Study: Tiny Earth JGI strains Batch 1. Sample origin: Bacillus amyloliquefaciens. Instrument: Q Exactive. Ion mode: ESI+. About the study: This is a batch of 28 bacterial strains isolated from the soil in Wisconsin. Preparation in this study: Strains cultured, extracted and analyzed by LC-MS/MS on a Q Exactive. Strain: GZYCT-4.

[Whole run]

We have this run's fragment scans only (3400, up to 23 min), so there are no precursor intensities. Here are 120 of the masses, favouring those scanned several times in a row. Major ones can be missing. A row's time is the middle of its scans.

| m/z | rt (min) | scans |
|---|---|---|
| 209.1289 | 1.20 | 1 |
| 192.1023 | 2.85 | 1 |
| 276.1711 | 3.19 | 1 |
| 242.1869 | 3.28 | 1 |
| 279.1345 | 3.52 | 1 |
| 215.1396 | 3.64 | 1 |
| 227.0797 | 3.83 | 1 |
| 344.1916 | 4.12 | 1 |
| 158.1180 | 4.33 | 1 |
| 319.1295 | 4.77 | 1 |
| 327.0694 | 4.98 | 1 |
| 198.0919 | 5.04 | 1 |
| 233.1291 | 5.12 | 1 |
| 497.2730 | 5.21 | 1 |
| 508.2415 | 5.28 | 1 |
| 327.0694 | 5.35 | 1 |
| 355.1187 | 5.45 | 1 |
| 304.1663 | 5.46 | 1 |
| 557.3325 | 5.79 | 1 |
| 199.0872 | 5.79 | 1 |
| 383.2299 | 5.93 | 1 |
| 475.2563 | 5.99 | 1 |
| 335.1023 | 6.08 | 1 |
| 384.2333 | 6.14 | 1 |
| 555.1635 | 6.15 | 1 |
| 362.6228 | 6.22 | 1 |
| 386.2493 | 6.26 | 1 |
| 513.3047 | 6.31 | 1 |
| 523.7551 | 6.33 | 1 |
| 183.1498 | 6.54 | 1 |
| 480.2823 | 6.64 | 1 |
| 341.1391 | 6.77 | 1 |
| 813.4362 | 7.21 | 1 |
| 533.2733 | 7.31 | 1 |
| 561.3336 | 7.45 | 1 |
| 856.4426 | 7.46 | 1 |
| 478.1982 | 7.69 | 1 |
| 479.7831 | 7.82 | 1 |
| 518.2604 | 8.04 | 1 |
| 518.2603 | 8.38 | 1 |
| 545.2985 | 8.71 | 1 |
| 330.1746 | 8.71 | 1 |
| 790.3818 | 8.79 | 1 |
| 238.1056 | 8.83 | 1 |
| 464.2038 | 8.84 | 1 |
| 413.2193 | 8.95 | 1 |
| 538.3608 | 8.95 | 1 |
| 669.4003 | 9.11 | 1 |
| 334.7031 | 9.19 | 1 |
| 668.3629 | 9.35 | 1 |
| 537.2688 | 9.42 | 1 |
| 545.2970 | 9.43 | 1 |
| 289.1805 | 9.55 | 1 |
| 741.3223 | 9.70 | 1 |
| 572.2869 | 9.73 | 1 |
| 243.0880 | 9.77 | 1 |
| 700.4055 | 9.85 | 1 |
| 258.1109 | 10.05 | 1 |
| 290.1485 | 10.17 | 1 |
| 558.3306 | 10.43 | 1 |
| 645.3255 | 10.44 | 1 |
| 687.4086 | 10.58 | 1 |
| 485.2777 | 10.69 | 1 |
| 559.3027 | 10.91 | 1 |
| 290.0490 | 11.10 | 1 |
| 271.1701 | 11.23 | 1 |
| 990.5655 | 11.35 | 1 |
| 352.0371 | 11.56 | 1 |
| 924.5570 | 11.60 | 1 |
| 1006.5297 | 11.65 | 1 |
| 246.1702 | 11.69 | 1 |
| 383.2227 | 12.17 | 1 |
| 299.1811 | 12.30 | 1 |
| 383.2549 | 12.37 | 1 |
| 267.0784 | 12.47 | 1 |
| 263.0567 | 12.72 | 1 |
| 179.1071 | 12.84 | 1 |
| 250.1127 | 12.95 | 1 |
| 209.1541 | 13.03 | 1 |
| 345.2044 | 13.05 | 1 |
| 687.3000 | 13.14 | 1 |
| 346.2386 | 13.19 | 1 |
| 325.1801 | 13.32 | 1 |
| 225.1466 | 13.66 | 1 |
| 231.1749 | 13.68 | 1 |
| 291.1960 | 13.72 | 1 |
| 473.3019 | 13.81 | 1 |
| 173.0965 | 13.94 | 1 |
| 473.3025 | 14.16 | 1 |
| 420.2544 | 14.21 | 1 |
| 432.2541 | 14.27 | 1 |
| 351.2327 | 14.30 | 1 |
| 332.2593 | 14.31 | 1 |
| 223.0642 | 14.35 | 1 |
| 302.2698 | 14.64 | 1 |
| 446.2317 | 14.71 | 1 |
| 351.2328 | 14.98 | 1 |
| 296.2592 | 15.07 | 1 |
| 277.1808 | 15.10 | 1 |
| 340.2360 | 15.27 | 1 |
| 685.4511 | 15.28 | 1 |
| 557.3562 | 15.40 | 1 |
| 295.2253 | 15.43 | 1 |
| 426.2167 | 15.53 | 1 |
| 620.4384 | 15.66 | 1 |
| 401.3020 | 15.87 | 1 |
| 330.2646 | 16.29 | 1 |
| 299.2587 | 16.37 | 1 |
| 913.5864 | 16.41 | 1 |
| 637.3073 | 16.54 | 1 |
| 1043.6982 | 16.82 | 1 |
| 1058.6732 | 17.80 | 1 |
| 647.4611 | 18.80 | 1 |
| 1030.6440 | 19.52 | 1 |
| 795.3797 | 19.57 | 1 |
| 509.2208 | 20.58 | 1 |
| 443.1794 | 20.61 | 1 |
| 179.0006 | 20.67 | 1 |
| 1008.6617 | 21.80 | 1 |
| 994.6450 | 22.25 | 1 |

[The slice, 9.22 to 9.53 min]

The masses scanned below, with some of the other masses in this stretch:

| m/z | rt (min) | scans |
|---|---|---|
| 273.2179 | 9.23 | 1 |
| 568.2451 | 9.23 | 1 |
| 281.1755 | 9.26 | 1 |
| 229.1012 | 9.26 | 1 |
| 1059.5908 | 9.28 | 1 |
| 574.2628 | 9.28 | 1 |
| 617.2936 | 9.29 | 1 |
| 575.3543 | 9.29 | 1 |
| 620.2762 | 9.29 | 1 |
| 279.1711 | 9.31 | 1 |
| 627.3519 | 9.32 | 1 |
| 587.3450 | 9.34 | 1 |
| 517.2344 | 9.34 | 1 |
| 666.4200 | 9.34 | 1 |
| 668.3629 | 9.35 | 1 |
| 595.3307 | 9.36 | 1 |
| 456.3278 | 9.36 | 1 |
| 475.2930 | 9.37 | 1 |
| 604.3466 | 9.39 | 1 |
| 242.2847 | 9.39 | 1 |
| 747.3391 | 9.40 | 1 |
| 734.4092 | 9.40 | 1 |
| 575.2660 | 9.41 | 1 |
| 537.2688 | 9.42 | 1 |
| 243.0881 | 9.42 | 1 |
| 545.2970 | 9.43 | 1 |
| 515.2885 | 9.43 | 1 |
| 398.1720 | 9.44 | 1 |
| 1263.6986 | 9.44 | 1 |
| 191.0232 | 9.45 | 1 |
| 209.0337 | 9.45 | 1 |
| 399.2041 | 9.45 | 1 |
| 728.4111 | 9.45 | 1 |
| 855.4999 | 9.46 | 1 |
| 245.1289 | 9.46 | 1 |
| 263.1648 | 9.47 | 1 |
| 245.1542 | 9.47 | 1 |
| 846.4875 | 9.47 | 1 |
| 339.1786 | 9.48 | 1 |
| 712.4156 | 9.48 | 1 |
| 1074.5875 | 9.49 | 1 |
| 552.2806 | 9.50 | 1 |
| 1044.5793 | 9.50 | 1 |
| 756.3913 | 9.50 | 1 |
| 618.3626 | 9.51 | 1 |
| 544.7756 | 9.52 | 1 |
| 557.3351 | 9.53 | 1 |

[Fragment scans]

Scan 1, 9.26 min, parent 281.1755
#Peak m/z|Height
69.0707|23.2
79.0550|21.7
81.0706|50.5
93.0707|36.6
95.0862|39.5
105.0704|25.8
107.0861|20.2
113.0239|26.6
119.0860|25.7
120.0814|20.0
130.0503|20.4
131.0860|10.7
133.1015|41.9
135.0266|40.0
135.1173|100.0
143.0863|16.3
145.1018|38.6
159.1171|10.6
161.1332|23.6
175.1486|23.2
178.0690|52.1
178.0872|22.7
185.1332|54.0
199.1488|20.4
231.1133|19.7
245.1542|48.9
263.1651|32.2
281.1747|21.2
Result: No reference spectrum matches. No confident formula. Mass differences fit H2O to 263.1651, 2 H2O to 245.1542, C6H10O4 to 135.1173. Fragments with one fitting formula: 161.1332 C12H17+, 159.1171 C12H15+, 145.1018 C11H13+, 135.1173 C10H15+, 133.1015 C10H13+, 131.0860 C10H11+, 120.0814 C8H10N+, 119.0860 C9H11+, 113.0239 C5H5O3+, 107.0861 C8H11+, 105.0704 C8H9+, 95.0862 C7H11+, 93.0707 C7H9+, 81.0706 C6H9+, 79.0550 C6H7+. Often a marker: 120.0814 (phenylalanine immonium); isomers are possible.

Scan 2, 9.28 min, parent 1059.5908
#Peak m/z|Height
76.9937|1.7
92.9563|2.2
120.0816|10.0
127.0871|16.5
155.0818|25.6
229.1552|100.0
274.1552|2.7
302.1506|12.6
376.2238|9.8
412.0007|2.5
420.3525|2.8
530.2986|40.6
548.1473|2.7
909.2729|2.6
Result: The ion is C54H79N10O12+. Estimated probability 0.96. Likely class: Polypeptides.
Peak formulas, by exact mass: m/z 120.0816 C8H10N+; m/z 127.0871 C6H11N2O+; m/z 155.0818 C7H11N2O2+; m/z 229.1552 C11H21N2O3+; m/z 302.1506 C16H20N3O3+; m/z 376.2238 C20H30N3O4+

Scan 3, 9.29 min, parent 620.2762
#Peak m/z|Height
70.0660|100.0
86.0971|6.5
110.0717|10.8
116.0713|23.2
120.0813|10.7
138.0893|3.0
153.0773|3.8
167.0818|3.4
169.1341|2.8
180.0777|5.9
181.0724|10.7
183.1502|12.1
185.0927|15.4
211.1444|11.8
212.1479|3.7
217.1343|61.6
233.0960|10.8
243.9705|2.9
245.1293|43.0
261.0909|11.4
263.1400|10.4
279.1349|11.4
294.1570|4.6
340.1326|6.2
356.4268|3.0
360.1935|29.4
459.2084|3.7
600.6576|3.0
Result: Likely formula C29H41N5O8S ([M+H]+, ion C29H42N5O8S+). Estimated probability 0.96. Likely class: Polypeptides.
Peak formulas, by exact mass: m/z 70.0660 C4H8N+; m/z 86.0971 C5H12N+; m/z 110.0717 C5H8N3+; m/z 116.0713 C5H10NO2+; m/z 120.0813 C8H10N+; m/z 180.0777 C8H10N3O2+; m/z 183.1502 C10H19N2O+; m/z 185.0927 C8H13N2O3+; m/z 211.1444 C11H19N2O2+; m/z 217.1343 C13H17N2O+; m/z 233.0960 C9H17N2O3S+; m/z 245.1293 C14H17N2O2+; m/z 261.0909 C10H17N2O4S+; m/z 263.1400 C14H19N2O3+; m/z 279.1349 C14H19N2O4+; m/z 294.1570 C13H20N5O3+
Candidates for C29H41N5O8S [M+H]+, with the chance of each: CSCCC(NC(=O)C(N)CCC(=O)O)C(=O)N1CCCC1C(=O)NC(Cc1ccccc1)C(=O)N1CCCC1C(=O)O (in silico): 23%; none of these: 77%

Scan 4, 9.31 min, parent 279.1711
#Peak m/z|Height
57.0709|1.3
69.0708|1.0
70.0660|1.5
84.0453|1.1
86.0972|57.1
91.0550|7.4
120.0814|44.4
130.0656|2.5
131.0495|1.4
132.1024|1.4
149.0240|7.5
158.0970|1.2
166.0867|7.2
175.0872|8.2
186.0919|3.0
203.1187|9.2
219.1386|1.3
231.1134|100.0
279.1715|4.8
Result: [M+H]+ of C15H22N2O3; a weak lead is H-Leu-Phe-OH, CC(C)CC(N)C(=O)NC(Cc1ccccc1)C(=O)O or something close to it. Estimated probability 0.64. Likely class: Carboxylic acids and derivatives.
Peak formulas, by exact mass: m/z 86.0972 C5H12N+; m/z 91.0550 C7H7+; m/z 120.0814 C8H10N+; m/z 149.0240 C8H5O3+; m/z 166.0867 C9H12NO2+; m/z 175.0872 C10H11N2O+; m/z 203.1187 C12H15N2O+; m/z 231.1134 C13H15N2O2+; m/z 279.1715 precursor
Candidates for C15H22N2O3 [M+H]+, with the chance of each: H-Leu-Phe-OH, CC(C)CC(N)C(=O)NC(Cc1ccccc1)C(=O)O: 24%; none of these: 76%

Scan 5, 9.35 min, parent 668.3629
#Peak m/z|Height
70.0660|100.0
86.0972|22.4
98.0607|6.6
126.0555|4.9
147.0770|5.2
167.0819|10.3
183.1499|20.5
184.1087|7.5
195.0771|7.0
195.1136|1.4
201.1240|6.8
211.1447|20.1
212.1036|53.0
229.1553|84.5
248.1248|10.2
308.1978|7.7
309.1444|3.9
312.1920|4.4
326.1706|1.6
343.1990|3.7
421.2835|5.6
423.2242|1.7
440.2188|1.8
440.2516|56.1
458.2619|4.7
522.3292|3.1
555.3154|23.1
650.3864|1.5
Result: Likely formula C30H49N7O10 ([M+H]+, ion C30H50N7O10+). Estimated probability 0.78.
Peak formulas, by exact mass: m/z 70.0660 C4H8N+; m/z 86.0972 C5H12N+; m/z 98.0607 C5H8NO+; m/z 126.0555 C6H8NO2+; m/z 147.0770 C5H11N2O3+; m/z 167.0819 C8H11N2O2+; m/z 183.1499 C10H19N2O+; m/z 184.1087 C8H14N3O2+; m/z 195.0771 C9H11N2O3+; m/z 201.1240 C9H17N2O3+; m/z 211.1447 C11H19N2O2+; m/z 212.1036 C9H14N3O3+; m/z 229.1553 C11H21N2O3+; m/z 248.1248 C9H18N3O5+; m/z 308.1978 C16H26N3O3+; m/z 421.2835 C22H37N4O4+; m/z 458.2619 C20H36N5O7+; m/z 555.3154 C25H43N6O8+

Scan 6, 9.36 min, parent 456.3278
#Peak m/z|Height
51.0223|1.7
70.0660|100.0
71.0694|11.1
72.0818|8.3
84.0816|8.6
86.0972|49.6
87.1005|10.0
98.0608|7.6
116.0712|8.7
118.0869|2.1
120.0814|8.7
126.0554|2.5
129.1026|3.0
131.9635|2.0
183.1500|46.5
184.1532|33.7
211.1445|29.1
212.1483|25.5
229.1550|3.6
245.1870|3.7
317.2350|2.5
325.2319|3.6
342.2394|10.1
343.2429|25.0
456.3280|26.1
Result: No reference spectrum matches. No confident formula. Fragments with one fitting formula: 120.0814 C8H10N+, 116.0712 C5H10NO2+, 98.0608 C5H8NO+, 86.0972 C5H12N+, 84.0816 C5H10N+. Often a marker: 86.0972 (leucine or isoleucine immonium); isomers are possible.

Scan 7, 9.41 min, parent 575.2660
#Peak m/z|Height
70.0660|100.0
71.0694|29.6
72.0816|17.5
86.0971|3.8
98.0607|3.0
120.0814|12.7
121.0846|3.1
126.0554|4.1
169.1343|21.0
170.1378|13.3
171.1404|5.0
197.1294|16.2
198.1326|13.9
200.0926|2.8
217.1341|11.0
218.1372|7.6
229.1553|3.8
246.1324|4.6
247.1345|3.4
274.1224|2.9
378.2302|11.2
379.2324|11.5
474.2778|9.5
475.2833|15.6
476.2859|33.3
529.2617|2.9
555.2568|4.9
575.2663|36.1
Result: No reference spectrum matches. No confident formula. Fragments with one fitting formula: 169.1343 C9H17N2O+, 120.0814 C8H10N+.

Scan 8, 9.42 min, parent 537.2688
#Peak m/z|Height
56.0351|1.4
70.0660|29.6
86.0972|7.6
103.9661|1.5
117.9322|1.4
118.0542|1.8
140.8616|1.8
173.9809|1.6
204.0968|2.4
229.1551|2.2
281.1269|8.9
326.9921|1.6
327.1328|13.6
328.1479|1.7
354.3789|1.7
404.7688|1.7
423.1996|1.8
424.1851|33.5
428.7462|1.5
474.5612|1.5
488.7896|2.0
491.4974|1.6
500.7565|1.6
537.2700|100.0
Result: Likely formula C24H36N6O8 ([M+H]+, ion C24H37N6O8+). This scan alone may not settle the call. Estimated probability 0.71.
Peak formulas, by exact mass: m/z 70.0660 C4H8N+; m/z 86.0972 C5H12N+; m/z 229.1551 C11H21N2O3+; m/z 281.1269 C14H19NO5+•; m/z 327.1328 C15H21NO7+•; m/z 328.1479 C9H22N5O8+; m/z 423.1996 C18H27N6O6+; m/z 424.1851 C18H26N5O7+; m/z 537.2700 precursor

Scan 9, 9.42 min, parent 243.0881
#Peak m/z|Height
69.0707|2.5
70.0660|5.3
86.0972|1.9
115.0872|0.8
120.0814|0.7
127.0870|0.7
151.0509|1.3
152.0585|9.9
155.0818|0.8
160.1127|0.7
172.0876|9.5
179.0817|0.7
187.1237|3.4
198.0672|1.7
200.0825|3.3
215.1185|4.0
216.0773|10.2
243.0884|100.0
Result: lumichrome, Cc1cc2nc3[nH]c(=O)[nH]c(=O)c3nc2cc1C; C12H10N4O2, [M+H]+. No standard was run. Estimated probability 0.91. Likely class: Pteridines and derivatives.
Peak formulas, by exact mass: m/z 151.0509 C7H7N2O2+; m/z 152.0585 C7H8N2O2+•; m/z 172.0876 C10H10N3+; m/z 198.0672 C11H8N3O+; m/z 200.0825 C11H10N3O+; m/z 216.0773 C11H10N3O2+; m/z 243.0884 precursor
Candidates for C12H10N4O2 [M+H]+, with the chance of each: lumichrome, Cc1cc2nc3[nH]c(=O)[nH]c(=O)c3nc2cc1C: 91%; none of these: 9%

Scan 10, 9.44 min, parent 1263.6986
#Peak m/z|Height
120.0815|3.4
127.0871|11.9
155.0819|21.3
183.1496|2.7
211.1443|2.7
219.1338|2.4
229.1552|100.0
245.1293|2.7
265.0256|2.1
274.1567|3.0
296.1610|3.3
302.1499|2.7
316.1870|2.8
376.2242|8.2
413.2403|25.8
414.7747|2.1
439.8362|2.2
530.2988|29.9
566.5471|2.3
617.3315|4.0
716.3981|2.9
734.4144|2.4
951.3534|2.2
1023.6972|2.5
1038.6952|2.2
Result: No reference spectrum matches. No confident formula. Fragments with one fitting formula: 155.0819 C7H11N2O2+, 127.0871 C6H11N2O+.

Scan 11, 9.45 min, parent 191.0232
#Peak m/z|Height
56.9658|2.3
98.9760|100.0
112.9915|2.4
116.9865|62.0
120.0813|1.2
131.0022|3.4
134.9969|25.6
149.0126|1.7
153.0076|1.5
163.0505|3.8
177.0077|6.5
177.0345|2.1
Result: Probably not a sample metabolite as such: calcium adduct ion, CaC5H11O5+. Estimated probability 0.88.

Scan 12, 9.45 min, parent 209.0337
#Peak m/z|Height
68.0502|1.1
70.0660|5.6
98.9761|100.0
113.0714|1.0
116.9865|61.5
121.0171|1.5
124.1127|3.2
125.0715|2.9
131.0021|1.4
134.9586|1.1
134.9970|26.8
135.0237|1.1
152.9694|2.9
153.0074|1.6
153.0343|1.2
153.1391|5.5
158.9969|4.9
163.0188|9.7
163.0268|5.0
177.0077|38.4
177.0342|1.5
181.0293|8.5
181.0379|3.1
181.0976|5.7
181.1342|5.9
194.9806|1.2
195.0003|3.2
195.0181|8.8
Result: Probably not a sample metabolite as such: calcium adduct ion, CaC5H13O6+. Estimated probability 0.86.

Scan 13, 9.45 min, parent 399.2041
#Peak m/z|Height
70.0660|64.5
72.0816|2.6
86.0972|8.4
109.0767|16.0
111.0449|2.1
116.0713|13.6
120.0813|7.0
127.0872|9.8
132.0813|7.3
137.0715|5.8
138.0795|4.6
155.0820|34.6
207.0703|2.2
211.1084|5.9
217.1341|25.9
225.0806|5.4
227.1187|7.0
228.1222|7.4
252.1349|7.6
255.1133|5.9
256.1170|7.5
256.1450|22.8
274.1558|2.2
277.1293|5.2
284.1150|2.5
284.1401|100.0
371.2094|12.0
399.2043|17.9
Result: Likely formula C21H26N4O4 ([M+H]+, ion C21H27N4O4+). Estimated probability 0.77.
Peak formulas, by exact mass: m/z 70.0660 C4H8N+; m/z 86.0972 C5H12N+; m/z 109.0767 C6H9N2+; m/z 116.0713 C5H10NO2+; m/z 120.0813 C8H10N+; m/z 127.0872 C6H11N2O+; m/z 132.0813 C9H10N+; m/z 137.0715 C7H9N2O+; m/z 155.0820 C7H11N2O2+; m/z 211.1084 C10H15N2O3+; m/z 217.1341 C13H17N2O+; m/z 227.1187 C14H15N2O+; m/z 252.1349 C12H18N3O3+; m/z 255.1133 C15H15N2O2+; m/z 256.1450 C15H18N3O+; m/z 284.1401 C16H18N3O2+; m/z 371.2094 C20H27N4O3+; m/z 399.2043 precursor

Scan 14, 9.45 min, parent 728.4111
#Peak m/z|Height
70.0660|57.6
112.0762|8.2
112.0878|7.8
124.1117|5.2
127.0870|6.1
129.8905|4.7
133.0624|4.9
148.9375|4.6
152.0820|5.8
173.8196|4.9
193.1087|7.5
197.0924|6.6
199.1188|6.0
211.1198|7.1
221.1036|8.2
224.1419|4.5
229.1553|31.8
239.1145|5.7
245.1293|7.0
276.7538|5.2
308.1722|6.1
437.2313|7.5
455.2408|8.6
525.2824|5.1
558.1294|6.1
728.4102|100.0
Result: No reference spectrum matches. No confident formula. Fragments with one fitting formula: 152.0820 C7H10N3O+, 127.0870 C6H11N2O+, 112.0878 C5H10N3+, 112.0762 C6H10NO+.

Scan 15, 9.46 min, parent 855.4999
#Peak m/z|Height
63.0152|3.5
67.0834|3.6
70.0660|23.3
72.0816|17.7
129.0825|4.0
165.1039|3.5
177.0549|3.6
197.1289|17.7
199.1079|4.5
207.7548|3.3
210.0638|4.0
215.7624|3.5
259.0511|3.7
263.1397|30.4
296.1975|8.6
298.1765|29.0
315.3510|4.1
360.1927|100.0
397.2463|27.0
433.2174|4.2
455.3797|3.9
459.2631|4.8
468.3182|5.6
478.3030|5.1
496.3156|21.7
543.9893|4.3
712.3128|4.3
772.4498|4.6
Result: Likely formula C43H66N8O10 ([M+H]+, ion C43H67N8O10+). Estimated probability 0.88. Likely class: Polypeptides.
Peak formulas, by exact mass: m/z 70.0660 C4H8N+; m/z 72.0816 C4H10N+; m/z 197.1289 C10H17N2O2+; m/z 199.1079 C9H15N2O3+; m/z 263.1397 C14H19N2O3+; m/z 296.1975 C15H26N3O3+; m/z 298.1765 C14H24N3O4+; m/z 360.1927 C19H26N3O4+; m/z 468.3182 C22H46NO9+; m/z 496.3156 C24H42N5O6+
Candidates for C43H66N8O10 [M+H]+, with the chance of each: CC(C)C(NC(=O)C(NC(=O)C1CCCN1C(=O)C(N)C(C)O)C(C)C)C(=O)NC(C(=O)N1CCCC1C(=O)N1CCCC1C(=O)NC(Cc1ccccc1)C(=O)O)C(C)C: 51%; none of these: 49%

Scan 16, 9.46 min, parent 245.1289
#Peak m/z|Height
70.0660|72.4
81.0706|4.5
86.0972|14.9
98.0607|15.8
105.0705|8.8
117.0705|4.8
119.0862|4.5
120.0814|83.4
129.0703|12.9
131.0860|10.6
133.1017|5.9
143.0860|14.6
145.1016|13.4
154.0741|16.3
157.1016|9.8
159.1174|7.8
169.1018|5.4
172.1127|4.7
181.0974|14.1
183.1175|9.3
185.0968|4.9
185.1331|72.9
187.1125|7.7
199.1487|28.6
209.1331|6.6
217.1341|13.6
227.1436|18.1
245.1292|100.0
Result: Likely cyclo(L-Phe-D-Pro), O=C1NC(Cc2ccccc2)C(=O)N2CCCC12 or a close isomer (C14H16N2O2, [M+H]+). Estimated probability 0.76. Likely class: Carboxylic acids and derivatives.
Peak formulas, by exact mass: m/z 70.0660 C4H8N+; m/z 81.0706 C6H9+; m/z 86.0972 C5H12N+; m/z 98.0607 C5H8NO+; m/z 105.0705 C8H9+; m/z 117.0705 C9H9+; m/z 119.0862 C9H11+; m/z 120.0814 C8H10N+; m/z 129.0703 C10H9+; m/z 131.0860 C10H11+; m/z 133.1017 C10H13+; m/z 143.0860 C11H11+; m/z 145.1016 C11H13+; m/z 154.0741 C7H10N2O2+•; m/z 157.1016 C12H13+; m/z 159.1174 C12H15+; m/z 169.1018 C13H13+; m/z 172.1127 C12H14N+; m/z 181.0974 C9H13N2O2+; m/z 185.0968 C13H13O+; m/z 187.1125 C13H15O+; m/z 217.1341 C13H17N2O+; m/z 245.1292 precursor

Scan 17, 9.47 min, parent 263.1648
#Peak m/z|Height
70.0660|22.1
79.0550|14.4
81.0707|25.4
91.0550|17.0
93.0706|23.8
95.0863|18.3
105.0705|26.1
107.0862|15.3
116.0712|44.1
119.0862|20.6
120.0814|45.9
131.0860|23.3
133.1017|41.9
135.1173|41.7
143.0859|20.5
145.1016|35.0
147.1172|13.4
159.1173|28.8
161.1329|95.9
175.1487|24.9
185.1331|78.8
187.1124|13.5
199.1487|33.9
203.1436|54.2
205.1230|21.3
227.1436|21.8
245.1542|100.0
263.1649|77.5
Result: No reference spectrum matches. No confident formula. Mass differences fit H2O to 245.1542, 2 H2O to 227.1436, C2H4O2 to 203.1436, CH2O2 + H2O to 199.1487. Fragments with one fitting formula: 161.1329 C12H17+, 159.1173 C12H15+, 147.1172 C11H15+, 145.1016 C11H13+, 143.0859 C11H11+, 135.1173 C10H15+, 133.1017 C10H13+, 131.0860 C10H11+, 119.0862 C9H11+, 107.0862 C8H11+, 105.0705 C8H9+, 95.0863 C7H11+, 93.0706 C7H9+, 91.0550 C7H7+, 81.0707 C6H9+, 79.0550 C6H7+. Often a marker: 91.0550 (benzyl or tropylium); isomers are possible.

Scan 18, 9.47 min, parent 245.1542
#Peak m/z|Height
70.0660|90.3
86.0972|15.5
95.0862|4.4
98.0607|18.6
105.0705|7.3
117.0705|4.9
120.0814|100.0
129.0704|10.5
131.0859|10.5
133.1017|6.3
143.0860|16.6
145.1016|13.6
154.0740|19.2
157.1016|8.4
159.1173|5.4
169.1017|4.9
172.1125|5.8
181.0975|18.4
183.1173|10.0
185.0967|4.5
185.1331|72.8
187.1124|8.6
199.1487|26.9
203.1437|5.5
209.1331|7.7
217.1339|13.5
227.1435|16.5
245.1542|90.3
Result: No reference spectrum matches. No confident formula. Mass differences fit H2O to 227.1435, CH2O2 to 199.1487, C2H4O2 to 185.1331. Fragments with one fitting formula: 172.1125 C12H14N+, 159.1173 C12H15+, 157.1016 C12H13+, 145.1016 C11H13+, 143.0860 C11H11+, 133.1017 C10H13+, 131.0859 C10H11+, 129.0704 C10H9+, 105.0705 C8H9+, 86.0972 C5H12N+. Often a marker: 86.0972 (leucine or isoleucine immonium); isomers are possible.

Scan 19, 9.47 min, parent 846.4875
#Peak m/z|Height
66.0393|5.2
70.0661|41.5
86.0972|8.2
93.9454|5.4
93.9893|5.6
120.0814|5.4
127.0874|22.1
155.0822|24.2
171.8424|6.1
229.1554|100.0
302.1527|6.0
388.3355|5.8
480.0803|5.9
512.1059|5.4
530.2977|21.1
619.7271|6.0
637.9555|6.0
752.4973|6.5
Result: Tentative composition C44H64N9O8+. This ion alone may not settle the call. Estimated probability 0.52.
Peak formulas, by exact mass: m/z 70.0661 C4H8N+; m/z 86.0972 C5H12N+; m/z 120.0814 C8H10N+; m/z 127.0874 C6H11N2O+; m/z 155.0822 C7H11N2O2+; m/z 229.1554 C11H21N2O3+

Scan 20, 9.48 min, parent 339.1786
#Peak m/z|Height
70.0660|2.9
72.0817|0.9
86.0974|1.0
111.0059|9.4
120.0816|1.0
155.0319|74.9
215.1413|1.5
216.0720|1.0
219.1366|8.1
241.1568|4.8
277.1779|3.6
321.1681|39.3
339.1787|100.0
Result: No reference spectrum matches. Formula candidates: C16H28NaO6+ 0.72. If right, neutral C16H28O6, [M+Na]+. Under C16H28NaO6+: fragment formulas: 321.1681 C16H26NaO5+, 277.1779 C15H26NaO3+, 219.1366 C12H20NaO2+, 155.0319 C5H8NaO4+, 111.0059 C3H4NaO3+. Mass differences fit H2O to 321.1681.

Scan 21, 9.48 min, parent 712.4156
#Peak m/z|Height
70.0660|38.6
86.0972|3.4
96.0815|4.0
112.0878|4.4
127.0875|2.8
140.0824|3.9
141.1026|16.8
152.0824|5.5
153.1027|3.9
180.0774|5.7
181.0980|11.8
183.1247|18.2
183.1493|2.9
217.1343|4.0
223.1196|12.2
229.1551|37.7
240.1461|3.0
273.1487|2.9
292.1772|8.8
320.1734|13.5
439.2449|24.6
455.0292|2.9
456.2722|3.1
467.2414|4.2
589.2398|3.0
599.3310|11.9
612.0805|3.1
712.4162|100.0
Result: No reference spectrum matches. No confident formula. Fragments with one fitting formula: 153.1027 C8H13N2O+, 152.0824 C7H10N3O+, 141.1026 C7H13N2O+, 140.0824 C6H10N3O+, 127.0875 C6H11N2O+, 112.0878 C5H10N3+, 96.0815 C6H10N+, 86.0972 C5H12N+.

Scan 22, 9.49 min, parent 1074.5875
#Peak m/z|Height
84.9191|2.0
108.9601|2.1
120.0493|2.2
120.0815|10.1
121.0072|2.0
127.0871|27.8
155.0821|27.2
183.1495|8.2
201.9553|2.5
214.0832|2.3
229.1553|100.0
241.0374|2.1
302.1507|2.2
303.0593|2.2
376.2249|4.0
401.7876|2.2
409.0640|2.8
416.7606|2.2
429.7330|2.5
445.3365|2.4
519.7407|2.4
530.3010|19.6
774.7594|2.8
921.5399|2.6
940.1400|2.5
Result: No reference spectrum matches. No confident formula. Fragments with one fitting formula: 155.0821 C7H11N2O2+, 127.0871 C6H11N2O+, 120.0815 C8H10N+.

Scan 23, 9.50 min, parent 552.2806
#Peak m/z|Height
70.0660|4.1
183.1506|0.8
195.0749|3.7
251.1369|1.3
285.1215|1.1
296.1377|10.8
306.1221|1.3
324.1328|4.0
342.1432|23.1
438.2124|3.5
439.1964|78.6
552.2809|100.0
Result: [M+Na]+ of C27H39N5O6; a weak lead is CC(C)CC(NC(=O)C1CCCN1C(=O)C(Cc1ccccc1)NC(=O)C1CCCN1C(=O)CN)C(=O)O or something close to it. Estimated probability 0.52. Likely class: Polypeptides.
Peak formulas, by exact mass: m/z 70.0660 C4H8N+; m/z 195.0749 C7H12N2NaO3+; m/z 296.1377 C15H19N3NaO2+; m/z 324.1328 C16H19N3NaO3+; m/z 438.2124 C21H29N5NaO4+; m/z 439.1964 C21H28N4NaO5+; m/z 552.2809 precursor

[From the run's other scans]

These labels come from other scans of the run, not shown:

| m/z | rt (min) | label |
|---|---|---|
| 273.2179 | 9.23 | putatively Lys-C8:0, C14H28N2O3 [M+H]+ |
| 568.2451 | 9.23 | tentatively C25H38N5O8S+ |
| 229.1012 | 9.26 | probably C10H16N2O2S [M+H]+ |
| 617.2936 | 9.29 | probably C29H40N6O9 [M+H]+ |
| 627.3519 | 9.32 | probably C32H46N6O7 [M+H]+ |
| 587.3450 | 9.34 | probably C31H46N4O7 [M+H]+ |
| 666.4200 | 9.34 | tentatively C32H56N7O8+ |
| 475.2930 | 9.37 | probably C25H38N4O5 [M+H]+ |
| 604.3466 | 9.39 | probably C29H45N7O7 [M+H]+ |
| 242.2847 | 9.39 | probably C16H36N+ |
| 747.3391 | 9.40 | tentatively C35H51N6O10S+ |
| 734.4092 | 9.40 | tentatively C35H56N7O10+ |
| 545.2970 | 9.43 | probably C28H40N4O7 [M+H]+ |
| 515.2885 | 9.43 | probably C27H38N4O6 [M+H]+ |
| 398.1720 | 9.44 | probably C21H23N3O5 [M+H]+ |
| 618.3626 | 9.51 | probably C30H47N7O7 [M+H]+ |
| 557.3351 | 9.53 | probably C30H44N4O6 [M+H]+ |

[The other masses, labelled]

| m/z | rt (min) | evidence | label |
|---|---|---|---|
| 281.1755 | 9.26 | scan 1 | not assigned |
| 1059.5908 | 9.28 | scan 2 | C54H79N10O12+ |
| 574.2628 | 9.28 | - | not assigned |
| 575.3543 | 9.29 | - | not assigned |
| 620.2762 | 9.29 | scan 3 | probably C29H41N5O8S [M+H]+ |
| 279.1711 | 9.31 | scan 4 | tentatively H-Leu-Phe-OH or an isomer, C15H22N2O3 [M+H]+ |
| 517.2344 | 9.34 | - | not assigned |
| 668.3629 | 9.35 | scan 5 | probably C30H49N7O10 [M+H]+ |
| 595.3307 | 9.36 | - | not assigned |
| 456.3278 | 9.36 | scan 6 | not assigned |
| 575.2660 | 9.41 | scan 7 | not assigned |
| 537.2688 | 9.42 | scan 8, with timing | probably C24H36N6O8 [M+H]+, though it may just be [M+Na]+ of the molecule that gives 515.2885 (C27H38N4O6) |
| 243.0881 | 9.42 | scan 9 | lumichrome, C12H10N4O2 [M+H]+ |
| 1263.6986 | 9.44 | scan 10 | not assigned |
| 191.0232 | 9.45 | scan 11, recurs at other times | probably a calcium adduct ion (perhaps background, or a peak's tail) |
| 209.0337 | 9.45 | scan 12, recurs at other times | probably a calcium adduct ion (perhaps background, or a peak's tail) |
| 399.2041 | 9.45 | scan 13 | probably C21H26N4O4 [M+H]+ |
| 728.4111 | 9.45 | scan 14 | not assigned |
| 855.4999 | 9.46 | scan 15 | probably C43H66N8O10 [M+H]+ |
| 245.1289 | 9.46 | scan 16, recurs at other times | likely cyclo(L-Phe-D-Pro) or an isomer, C14H16N2O2 [M+H]+ (perhaps background, or a peak's tail) |
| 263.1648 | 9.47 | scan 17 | not assigned |
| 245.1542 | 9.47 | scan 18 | not assigned |
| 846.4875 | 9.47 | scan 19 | tentatively C44H64N9O8+ |
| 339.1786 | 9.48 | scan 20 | not assigned |
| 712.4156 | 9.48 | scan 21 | not assigned |
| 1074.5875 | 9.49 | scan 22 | not assigned |
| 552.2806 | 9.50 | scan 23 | tentatively CC(C)CC(NC(=O)C1CCCN1C(=O)C(Cc1ccccc1)NC(=O)C1CCCN1C(=O)CN)C(=O)O or an isomer, C27H39N5O6 [M+Na]+ |
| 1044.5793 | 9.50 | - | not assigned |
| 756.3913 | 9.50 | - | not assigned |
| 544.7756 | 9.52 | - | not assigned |